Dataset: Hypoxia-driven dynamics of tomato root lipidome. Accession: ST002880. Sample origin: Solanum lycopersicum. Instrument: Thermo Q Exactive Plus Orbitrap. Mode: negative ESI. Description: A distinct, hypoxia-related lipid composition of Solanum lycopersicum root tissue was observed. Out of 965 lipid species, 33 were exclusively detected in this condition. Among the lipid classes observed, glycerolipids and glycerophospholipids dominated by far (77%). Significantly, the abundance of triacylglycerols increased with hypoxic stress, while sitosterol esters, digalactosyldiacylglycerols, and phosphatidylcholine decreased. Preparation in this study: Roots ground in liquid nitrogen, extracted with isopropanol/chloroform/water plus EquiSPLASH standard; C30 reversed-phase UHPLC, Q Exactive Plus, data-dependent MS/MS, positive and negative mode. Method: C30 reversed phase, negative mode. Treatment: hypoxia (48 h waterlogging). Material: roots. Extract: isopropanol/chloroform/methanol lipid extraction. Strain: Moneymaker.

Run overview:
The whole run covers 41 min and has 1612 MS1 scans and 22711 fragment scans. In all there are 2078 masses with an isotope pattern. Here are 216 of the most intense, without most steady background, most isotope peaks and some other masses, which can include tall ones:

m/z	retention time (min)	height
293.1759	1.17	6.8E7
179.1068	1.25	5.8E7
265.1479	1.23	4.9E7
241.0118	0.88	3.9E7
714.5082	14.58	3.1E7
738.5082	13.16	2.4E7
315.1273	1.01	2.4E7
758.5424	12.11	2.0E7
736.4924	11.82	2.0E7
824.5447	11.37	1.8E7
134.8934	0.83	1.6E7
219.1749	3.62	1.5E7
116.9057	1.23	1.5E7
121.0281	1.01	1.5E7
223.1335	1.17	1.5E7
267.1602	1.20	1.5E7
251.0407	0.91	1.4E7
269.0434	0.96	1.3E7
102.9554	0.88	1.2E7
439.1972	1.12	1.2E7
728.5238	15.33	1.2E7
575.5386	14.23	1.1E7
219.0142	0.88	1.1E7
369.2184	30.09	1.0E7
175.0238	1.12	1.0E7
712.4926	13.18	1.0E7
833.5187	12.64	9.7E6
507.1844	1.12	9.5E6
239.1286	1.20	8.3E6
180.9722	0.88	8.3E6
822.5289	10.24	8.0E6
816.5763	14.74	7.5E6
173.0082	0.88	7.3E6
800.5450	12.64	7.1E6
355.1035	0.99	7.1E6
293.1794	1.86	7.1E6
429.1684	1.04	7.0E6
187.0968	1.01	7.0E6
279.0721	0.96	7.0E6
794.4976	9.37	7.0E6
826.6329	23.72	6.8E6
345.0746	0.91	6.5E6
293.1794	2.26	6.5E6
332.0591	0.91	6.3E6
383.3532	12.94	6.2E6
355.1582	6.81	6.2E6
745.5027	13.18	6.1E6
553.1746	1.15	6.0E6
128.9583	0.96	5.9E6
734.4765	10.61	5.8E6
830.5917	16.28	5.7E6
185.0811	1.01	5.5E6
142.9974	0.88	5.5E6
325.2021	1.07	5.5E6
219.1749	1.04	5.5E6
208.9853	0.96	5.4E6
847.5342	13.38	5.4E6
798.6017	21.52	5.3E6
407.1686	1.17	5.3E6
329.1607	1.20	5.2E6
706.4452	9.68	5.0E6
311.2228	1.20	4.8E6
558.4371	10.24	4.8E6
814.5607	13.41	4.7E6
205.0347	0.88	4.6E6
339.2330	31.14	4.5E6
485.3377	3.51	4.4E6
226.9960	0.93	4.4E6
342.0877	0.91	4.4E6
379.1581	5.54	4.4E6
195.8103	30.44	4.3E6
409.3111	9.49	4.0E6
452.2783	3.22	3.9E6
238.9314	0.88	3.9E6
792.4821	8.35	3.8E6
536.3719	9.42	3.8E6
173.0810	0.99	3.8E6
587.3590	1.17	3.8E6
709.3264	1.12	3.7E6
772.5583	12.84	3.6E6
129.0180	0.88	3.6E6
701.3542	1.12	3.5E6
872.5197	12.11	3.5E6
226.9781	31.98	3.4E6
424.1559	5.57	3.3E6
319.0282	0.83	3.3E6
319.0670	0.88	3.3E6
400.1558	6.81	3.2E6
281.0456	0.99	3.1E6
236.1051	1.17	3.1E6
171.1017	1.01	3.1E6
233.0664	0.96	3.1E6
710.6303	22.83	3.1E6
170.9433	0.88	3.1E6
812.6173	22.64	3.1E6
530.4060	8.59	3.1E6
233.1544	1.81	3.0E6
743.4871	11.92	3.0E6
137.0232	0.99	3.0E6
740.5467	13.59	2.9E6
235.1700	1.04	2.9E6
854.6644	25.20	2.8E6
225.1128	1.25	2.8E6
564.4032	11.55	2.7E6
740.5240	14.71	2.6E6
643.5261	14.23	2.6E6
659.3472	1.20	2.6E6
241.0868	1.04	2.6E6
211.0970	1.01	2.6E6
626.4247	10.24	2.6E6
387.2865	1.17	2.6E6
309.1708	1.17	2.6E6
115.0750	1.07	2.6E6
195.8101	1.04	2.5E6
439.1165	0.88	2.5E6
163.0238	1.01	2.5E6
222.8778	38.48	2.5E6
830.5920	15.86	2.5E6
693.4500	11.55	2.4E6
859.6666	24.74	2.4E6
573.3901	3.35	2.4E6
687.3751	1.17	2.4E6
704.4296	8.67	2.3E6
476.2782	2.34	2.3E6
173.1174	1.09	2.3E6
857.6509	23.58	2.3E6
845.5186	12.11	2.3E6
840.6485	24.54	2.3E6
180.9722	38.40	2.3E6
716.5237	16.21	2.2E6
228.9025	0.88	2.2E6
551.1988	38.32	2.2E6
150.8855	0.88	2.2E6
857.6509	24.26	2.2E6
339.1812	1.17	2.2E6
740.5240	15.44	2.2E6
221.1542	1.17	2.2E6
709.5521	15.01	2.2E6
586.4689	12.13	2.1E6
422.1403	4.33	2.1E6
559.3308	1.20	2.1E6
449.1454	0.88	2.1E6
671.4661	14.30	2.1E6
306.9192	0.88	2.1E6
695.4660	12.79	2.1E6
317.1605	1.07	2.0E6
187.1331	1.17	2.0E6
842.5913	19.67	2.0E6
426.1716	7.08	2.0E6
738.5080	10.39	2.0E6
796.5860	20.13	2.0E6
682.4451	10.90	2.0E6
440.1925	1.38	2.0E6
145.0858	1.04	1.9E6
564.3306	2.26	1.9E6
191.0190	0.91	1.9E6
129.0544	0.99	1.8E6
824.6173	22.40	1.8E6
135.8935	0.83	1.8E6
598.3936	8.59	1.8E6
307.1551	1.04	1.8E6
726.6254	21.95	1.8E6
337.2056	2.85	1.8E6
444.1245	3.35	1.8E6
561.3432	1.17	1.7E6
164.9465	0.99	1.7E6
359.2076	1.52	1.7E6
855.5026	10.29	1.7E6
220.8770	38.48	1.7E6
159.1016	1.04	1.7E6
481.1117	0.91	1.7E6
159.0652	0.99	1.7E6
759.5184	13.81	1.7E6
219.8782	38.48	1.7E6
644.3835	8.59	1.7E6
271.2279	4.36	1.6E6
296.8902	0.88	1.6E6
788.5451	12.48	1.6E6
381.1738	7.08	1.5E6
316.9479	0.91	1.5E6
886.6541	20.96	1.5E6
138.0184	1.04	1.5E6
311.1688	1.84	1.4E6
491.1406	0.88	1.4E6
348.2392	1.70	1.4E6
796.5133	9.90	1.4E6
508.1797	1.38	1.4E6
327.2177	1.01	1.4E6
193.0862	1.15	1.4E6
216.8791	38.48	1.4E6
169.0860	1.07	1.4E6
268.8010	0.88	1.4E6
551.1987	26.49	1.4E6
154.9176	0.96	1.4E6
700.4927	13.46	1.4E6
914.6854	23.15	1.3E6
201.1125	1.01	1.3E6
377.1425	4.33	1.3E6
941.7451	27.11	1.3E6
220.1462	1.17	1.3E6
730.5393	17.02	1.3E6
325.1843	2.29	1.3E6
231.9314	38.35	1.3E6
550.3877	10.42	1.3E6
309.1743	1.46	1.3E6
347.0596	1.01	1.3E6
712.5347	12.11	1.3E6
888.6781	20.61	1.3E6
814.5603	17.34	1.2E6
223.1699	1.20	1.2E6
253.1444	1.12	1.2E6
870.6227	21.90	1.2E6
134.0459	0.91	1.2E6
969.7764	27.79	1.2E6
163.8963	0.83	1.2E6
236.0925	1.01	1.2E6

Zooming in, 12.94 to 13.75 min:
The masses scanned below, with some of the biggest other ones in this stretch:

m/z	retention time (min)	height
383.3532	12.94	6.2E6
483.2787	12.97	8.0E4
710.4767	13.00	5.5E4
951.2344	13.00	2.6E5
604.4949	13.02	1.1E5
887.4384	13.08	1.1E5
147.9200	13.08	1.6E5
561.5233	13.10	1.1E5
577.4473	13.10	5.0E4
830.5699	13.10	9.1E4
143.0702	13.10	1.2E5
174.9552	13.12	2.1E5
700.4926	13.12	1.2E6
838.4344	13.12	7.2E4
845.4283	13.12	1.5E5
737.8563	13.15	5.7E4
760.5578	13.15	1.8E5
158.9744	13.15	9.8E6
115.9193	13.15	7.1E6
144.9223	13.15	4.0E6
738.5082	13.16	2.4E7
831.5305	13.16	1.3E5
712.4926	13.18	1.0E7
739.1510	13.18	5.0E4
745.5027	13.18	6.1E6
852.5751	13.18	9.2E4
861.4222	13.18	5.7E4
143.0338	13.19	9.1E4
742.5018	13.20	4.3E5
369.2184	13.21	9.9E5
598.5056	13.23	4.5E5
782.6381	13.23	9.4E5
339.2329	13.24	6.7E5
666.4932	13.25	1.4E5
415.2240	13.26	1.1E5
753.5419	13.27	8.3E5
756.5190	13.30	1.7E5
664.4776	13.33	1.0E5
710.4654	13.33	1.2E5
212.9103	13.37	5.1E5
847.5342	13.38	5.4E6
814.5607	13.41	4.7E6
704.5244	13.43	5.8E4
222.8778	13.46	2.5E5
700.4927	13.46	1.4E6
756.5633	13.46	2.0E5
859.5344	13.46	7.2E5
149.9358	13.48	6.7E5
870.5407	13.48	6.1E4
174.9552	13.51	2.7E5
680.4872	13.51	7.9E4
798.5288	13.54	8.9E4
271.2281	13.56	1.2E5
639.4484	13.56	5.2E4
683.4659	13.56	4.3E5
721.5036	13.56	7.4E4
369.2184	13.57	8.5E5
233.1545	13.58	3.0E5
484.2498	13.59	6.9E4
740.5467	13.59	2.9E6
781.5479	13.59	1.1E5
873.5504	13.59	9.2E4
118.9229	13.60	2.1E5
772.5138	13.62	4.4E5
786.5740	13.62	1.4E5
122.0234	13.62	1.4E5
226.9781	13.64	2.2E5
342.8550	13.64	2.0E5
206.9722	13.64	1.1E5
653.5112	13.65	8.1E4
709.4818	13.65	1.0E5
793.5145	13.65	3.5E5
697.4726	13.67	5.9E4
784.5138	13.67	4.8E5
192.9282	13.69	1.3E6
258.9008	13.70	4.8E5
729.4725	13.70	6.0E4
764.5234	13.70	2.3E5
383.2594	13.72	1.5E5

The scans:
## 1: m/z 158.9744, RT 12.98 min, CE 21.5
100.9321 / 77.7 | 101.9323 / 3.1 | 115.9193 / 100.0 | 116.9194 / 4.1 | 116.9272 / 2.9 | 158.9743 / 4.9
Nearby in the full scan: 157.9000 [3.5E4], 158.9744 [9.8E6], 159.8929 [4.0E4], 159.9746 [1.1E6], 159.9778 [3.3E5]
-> Likely inorganic or metal-containing ion. Estimated probability 0.80.

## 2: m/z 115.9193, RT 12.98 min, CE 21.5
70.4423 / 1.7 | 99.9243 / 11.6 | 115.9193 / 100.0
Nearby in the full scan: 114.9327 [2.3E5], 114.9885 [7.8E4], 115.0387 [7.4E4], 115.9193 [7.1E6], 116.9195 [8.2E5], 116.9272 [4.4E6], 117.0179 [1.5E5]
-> Likely inorganic or metal-containing ion. A better scan would help confirm this. Estimated probability 0.78.

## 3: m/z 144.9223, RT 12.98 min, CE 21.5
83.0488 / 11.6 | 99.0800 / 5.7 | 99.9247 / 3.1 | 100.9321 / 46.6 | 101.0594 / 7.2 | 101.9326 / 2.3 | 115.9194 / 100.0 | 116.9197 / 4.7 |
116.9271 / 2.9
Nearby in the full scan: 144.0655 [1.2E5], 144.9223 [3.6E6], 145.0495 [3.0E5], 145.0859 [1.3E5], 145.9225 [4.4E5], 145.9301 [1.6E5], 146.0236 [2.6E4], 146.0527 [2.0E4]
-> Likely inorganic or metal-containing ion. Estimated probability 0.80.

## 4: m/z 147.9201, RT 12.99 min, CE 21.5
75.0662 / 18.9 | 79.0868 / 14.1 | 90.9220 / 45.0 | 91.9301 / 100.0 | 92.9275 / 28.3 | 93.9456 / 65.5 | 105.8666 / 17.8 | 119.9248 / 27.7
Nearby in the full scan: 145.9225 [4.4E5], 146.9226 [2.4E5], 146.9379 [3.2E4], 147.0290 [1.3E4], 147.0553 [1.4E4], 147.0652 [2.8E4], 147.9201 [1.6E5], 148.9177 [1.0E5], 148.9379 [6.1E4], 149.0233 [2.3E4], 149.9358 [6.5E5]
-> Likely inorganic or metal-containing ion. Estimated probability 0.80.

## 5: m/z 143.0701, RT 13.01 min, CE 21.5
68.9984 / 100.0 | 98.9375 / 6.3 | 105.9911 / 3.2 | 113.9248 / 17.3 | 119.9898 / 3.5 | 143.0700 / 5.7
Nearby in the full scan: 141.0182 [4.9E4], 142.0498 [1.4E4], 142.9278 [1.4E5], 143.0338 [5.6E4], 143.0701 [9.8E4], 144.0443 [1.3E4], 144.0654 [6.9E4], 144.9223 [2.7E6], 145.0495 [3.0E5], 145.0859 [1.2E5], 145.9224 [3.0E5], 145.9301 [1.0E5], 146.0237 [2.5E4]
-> Likely inorganic or metal-containing ion. A better scan would help confirm this. Estimated probability 0.78. The spectrum may be mixed.

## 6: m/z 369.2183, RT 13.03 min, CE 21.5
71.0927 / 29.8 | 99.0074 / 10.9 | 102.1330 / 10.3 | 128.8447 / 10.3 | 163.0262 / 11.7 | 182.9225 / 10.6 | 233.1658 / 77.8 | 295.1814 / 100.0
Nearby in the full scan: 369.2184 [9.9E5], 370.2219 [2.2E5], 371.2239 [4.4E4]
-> Tentative composition C22H29N2O3-. A better scan would help confirm this. Estimated probability 0.86.
Peaks: 233.1658 C14H21N2O-; 295.1814 C19H23N2O- (C3H6O2 lost)

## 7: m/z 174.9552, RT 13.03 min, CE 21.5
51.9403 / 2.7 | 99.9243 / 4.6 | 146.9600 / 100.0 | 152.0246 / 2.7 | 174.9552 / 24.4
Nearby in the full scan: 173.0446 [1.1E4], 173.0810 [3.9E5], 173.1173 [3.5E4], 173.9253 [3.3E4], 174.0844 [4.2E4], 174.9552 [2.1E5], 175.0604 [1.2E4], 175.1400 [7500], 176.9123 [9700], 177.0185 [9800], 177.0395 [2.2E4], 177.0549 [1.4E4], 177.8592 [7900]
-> Likely inorganic or metal-containing ion. Estimated probability 0.65.

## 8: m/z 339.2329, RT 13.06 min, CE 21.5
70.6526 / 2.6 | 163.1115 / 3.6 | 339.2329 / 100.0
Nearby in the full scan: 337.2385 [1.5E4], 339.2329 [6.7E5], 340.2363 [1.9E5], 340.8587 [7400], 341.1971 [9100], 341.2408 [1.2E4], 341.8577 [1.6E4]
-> Composition C23H31O2-; not identified further. A better scan would help confirm this.

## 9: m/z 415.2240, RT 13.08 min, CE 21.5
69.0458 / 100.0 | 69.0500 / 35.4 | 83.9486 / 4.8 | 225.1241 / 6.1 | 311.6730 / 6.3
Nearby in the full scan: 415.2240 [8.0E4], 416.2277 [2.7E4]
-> Tentative composition C23H31N2O5-. This ion alone may not settle the call. Estimated probability 0.68.
Peaks: 69.0458 C3H5N2-; 225.1241 C11H17N2O3-

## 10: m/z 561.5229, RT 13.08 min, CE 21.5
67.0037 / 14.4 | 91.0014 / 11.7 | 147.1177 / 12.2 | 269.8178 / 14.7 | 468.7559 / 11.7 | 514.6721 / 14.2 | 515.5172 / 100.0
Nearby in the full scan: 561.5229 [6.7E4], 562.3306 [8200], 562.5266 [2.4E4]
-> Likely inorganic or metal-containing ion. Estimated probability 0.65.

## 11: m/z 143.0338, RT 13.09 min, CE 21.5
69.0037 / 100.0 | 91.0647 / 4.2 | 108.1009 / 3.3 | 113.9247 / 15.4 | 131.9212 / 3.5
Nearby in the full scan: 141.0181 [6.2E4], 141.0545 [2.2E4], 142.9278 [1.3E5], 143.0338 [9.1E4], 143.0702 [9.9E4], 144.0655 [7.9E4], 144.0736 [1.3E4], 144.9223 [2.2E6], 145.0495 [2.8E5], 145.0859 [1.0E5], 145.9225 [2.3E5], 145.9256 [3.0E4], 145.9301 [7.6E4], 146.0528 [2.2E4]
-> Likely inorganic or metal-containing ion. A better scan would help confirm this. Estimated probability 0.78. The spectrum may be mixed.

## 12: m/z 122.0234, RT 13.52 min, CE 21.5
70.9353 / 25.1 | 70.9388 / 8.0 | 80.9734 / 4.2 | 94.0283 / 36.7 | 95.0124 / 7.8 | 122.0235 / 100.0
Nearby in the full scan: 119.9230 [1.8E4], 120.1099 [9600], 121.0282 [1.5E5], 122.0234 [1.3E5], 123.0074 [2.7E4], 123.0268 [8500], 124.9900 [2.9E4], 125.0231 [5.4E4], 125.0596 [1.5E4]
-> Neutral losses: HCN to 95.0124, CO to 94.0283. No formula scored well. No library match.

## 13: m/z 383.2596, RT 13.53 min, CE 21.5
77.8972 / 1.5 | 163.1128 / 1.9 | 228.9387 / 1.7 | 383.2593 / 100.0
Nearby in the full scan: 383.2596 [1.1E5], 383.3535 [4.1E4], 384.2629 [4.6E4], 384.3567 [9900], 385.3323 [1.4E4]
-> Composition C25H35O3-; not identified further. A better scan would help confirm this.

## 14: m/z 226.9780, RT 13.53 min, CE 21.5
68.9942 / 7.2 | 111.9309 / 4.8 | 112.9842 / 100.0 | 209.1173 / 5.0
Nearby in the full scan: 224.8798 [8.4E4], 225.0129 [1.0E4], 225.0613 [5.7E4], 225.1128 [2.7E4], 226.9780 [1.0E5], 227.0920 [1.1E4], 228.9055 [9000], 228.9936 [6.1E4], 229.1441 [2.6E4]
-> Likely inorganic or metal-containing ion. A better scan would help confirm this. Estimated probability 0.78.

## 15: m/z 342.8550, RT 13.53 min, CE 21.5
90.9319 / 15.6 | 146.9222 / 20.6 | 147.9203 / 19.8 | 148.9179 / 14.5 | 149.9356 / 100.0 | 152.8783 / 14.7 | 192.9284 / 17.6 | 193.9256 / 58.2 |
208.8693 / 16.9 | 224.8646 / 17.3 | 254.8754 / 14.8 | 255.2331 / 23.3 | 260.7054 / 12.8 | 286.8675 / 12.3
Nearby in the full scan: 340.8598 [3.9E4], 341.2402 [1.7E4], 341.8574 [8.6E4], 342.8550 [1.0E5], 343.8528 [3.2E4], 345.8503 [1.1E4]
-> Likely inorganic or metal-containing ion. Estimated probability 0.80.

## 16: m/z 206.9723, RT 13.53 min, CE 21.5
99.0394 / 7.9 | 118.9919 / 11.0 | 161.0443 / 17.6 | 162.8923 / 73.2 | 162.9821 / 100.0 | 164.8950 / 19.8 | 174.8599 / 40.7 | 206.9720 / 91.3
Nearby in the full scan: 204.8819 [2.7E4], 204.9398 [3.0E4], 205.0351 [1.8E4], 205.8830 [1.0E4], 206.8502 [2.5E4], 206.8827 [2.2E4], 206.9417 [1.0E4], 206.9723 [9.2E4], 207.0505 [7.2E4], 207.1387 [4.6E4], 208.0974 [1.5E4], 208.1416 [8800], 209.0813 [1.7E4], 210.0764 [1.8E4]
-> Likely inorganic or metal-containing ion. Estimated probability 0.80. The spectrum may be mixed.

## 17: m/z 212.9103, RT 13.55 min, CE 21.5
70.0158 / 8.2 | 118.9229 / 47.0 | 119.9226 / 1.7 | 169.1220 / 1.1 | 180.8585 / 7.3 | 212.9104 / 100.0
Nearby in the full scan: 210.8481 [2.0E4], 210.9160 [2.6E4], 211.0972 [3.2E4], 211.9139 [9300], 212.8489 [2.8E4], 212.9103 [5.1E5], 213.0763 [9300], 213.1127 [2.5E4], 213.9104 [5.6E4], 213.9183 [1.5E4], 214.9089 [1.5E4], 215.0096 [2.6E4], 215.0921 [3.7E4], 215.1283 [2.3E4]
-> Likely inorganic or metal-containing ion. Estimated probability 0.80.

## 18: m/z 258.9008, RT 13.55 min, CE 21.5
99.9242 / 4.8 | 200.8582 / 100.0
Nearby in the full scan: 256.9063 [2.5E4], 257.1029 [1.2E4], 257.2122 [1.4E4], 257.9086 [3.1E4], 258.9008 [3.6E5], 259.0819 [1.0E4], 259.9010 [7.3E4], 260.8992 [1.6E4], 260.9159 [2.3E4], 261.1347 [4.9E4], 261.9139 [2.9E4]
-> Likely inorganic or metal-containing ion. A better scan would help confirm this. Estimated probability 0.78.

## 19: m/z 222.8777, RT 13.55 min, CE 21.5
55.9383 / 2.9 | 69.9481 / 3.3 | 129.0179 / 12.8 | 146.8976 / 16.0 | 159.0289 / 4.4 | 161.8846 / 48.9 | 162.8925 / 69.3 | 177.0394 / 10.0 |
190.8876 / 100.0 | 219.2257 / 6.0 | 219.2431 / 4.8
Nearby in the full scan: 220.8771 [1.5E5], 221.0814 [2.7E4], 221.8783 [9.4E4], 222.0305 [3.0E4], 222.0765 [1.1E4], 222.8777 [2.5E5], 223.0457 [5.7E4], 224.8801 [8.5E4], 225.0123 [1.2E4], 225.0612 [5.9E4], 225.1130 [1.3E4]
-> Likely inorganic or metal-containing ion. Estimated probability 0.80.

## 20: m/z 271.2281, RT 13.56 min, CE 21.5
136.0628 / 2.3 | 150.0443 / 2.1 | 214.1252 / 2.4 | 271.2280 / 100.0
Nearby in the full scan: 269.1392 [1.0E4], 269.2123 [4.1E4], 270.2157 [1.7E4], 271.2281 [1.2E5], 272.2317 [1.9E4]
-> Tentative composition C16H31O3-.

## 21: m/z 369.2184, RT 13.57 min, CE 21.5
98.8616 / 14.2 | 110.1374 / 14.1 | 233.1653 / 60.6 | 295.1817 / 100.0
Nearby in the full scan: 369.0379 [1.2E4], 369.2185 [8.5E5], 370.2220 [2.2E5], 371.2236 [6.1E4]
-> Tentative composition C22H29N2O3-. Estimated probability 0.84.
Peaks: 233.1653 C14H21N2O-; 295.1817 C19H23N2O- (C3H6O2 lost)

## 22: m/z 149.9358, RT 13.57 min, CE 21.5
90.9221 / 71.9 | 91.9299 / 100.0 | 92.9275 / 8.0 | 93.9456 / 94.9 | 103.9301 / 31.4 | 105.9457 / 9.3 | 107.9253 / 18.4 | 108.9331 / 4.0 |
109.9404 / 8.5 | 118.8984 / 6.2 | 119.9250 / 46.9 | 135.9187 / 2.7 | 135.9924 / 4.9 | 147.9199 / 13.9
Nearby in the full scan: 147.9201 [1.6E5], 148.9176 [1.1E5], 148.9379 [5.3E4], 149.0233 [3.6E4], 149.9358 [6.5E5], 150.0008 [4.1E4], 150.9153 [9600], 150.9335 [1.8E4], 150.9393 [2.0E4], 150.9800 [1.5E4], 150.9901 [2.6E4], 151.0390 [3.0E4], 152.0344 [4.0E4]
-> Likely inorganic or metal-containing ion. Estimated probability 0.80.

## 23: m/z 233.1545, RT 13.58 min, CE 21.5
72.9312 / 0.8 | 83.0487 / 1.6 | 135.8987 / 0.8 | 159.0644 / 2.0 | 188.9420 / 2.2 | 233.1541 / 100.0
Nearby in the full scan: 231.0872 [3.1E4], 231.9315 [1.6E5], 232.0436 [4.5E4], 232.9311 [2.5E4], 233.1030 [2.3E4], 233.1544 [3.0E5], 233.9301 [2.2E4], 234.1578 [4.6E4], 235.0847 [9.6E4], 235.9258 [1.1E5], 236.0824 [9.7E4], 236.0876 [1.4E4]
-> Tentative composition C15H21O2-. A better scan would help confirm this.

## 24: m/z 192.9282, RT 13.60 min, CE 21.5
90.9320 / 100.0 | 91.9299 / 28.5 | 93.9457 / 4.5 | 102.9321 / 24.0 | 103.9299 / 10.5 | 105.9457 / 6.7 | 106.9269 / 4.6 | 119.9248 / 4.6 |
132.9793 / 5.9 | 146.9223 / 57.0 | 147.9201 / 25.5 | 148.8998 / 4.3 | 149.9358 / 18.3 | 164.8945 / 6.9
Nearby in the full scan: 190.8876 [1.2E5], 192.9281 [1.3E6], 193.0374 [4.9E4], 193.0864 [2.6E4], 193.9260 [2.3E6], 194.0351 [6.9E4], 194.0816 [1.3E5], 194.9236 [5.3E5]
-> Likely inorganic or metal-containing ion. Estimated probability 0.80.

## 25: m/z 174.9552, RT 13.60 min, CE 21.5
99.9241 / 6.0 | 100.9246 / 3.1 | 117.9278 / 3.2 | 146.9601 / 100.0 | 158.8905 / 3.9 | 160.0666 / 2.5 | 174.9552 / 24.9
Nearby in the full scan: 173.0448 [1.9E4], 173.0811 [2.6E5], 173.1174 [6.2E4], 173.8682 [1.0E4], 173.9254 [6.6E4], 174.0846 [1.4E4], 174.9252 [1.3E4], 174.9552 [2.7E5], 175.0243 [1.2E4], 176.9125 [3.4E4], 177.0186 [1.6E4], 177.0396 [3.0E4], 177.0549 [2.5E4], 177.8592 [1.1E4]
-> Likely inorganic or metal-containing ion. Estimated probability 0.80.

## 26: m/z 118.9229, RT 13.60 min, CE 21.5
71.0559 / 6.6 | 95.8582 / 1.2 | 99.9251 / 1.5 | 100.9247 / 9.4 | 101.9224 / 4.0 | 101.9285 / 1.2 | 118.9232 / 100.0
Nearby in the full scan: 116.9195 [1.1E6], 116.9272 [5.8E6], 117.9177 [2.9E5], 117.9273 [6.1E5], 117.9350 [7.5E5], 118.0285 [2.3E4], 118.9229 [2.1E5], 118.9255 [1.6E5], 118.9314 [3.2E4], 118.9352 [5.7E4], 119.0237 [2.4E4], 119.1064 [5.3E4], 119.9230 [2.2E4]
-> Likely inorganic or metal-containing ion. Estimated probability 0.80. The spectrum may be mixed.

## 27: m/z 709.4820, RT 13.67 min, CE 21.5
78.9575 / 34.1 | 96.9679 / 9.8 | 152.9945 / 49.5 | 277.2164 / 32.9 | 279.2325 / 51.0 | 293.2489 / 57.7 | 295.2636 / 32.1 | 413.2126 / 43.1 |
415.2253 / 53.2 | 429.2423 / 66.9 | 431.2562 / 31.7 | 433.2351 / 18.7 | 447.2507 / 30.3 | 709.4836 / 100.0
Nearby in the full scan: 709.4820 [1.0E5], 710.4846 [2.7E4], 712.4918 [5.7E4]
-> [M-H]- of PA 37:4, C40H71O8P (rule-based lipid annotation).
Peaks: 277.2164 C18H29O2-; 279.2325 C18H31O2-; 293.2489 C19H33O2-; 295.2636 C19H35O2-; 415.2253 C21H36O6P-; 431.2562 C22H40O6P-; 433.2351 C21H38O7P-; 447.2507 C22H40O7P-; 709.4836 precursor

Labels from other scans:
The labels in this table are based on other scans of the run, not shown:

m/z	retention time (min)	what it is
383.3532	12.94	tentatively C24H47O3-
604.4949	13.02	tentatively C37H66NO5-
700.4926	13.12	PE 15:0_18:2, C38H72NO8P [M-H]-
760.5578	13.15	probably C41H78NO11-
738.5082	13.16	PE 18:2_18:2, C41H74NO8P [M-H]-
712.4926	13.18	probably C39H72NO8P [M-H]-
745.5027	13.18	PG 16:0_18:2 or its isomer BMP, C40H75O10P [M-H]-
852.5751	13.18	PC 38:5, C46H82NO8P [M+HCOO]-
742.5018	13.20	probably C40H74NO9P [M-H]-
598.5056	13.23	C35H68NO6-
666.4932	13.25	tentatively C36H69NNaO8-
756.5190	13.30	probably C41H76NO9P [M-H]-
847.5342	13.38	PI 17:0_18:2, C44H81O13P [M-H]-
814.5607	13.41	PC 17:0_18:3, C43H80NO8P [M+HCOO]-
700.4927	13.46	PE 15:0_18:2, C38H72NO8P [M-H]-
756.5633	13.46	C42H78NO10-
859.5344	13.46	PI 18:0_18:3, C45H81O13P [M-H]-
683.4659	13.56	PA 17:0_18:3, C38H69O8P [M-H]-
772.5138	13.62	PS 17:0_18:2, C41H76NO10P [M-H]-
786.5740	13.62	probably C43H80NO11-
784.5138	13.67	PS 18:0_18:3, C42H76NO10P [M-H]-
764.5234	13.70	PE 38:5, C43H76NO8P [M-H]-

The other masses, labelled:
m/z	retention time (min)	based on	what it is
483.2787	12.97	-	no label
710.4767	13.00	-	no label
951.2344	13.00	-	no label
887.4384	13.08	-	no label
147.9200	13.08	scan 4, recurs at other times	probably an inorganic or metal-containing ion (perhaps background, or a peak's tail)
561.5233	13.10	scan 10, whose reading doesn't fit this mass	no label
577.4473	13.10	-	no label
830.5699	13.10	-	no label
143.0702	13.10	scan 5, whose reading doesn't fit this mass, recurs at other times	no label (perhaps background, or a peak's tail)
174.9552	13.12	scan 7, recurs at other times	probably an inorganic or metal-containing ion (perhaps background, or a peak's tail)
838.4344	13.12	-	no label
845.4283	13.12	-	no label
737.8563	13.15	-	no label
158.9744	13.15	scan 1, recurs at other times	probably an inorganic or metal-containing ion (perhaps background, or a peak's tail)
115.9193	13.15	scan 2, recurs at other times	probably an inorganic or metal-containing ion (perhaps background, or a peak's tail)
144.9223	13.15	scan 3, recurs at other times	probably an inorganic or metal-containing ion (perhaps background, or a peak's tail)
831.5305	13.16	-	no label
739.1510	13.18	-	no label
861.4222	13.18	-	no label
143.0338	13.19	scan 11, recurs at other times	probably an inorganic or metal-containing ion (perhaps background, or a peak's tail)
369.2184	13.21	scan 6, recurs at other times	tentatively C22H29N2O3- (perhaps background, or a peak's tail)
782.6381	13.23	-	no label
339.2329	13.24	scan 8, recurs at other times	probably C23H31O2- (perhaps background, or a peak's tail)
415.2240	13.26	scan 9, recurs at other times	tentatively C23H31N2O5- (perhaps background, or a peak's tail)
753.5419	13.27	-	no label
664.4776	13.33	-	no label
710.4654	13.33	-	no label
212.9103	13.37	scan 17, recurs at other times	probably an inorganic or metal-containing ion (perhaps background, or a peak's tail)
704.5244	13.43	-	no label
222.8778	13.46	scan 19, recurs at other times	probably an inorganic or metal-containing ion (perhaps background, or a peak's tail)
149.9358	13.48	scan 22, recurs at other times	probably an inorganic or metal-containing ion (perhaps background, or a peak's tail)
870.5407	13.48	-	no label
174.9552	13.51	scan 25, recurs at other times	probably an inorganic or metal-containing ion (perhaps background, or a peak's tail)
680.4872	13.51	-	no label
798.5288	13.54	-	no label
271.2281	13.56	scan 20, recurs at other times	tentatively C16H31O3- (perhaps background, or a peak's tail)
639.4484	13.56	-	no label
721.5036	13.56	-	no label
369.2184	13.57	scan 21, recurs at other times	tentatively C22H29N2O3- (perhaps background, or a peak's tail)
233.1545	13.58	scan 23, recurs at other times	tentatively C15H21O2- (perhaps background, or a peak's tail)
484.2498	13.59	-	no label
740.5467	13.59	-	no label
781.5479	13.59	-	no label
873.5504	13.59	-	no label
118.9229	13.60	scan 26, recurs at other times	probably an inorganic or metal-containing ion (perhaps background, or a peak's tail)
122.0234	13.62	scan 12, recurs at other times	no label (perhaps background, or a peak's tail)
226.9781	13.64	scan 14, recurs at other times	probably an inorganic or metal-containing ion (perhaps background, or a peak's tail)
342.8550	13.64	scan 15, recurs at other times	probably an inorganic or metal-containing ion (perhaps background, or a peak's tail)
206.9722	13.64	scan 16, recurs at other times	probably an inorganic or metal-containing ion (perhaps background, or a peak's tail)
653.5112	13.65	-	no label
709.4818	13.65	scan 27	PA 37:4, C40H71O8P [M-H]-
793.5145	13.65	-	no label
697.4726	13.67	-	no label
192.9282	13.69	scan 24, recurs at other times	probably an inorganic or metal-containing ion (perhaps background, or a peak's tail)
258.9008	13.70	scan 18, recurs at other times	probably an inorganic or metal-containing ion (perhaps background, or a peak's tail)
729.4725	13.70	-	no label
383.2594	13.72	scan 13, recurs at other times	probably C25H35O3- (perhaps background, or a peak's tail)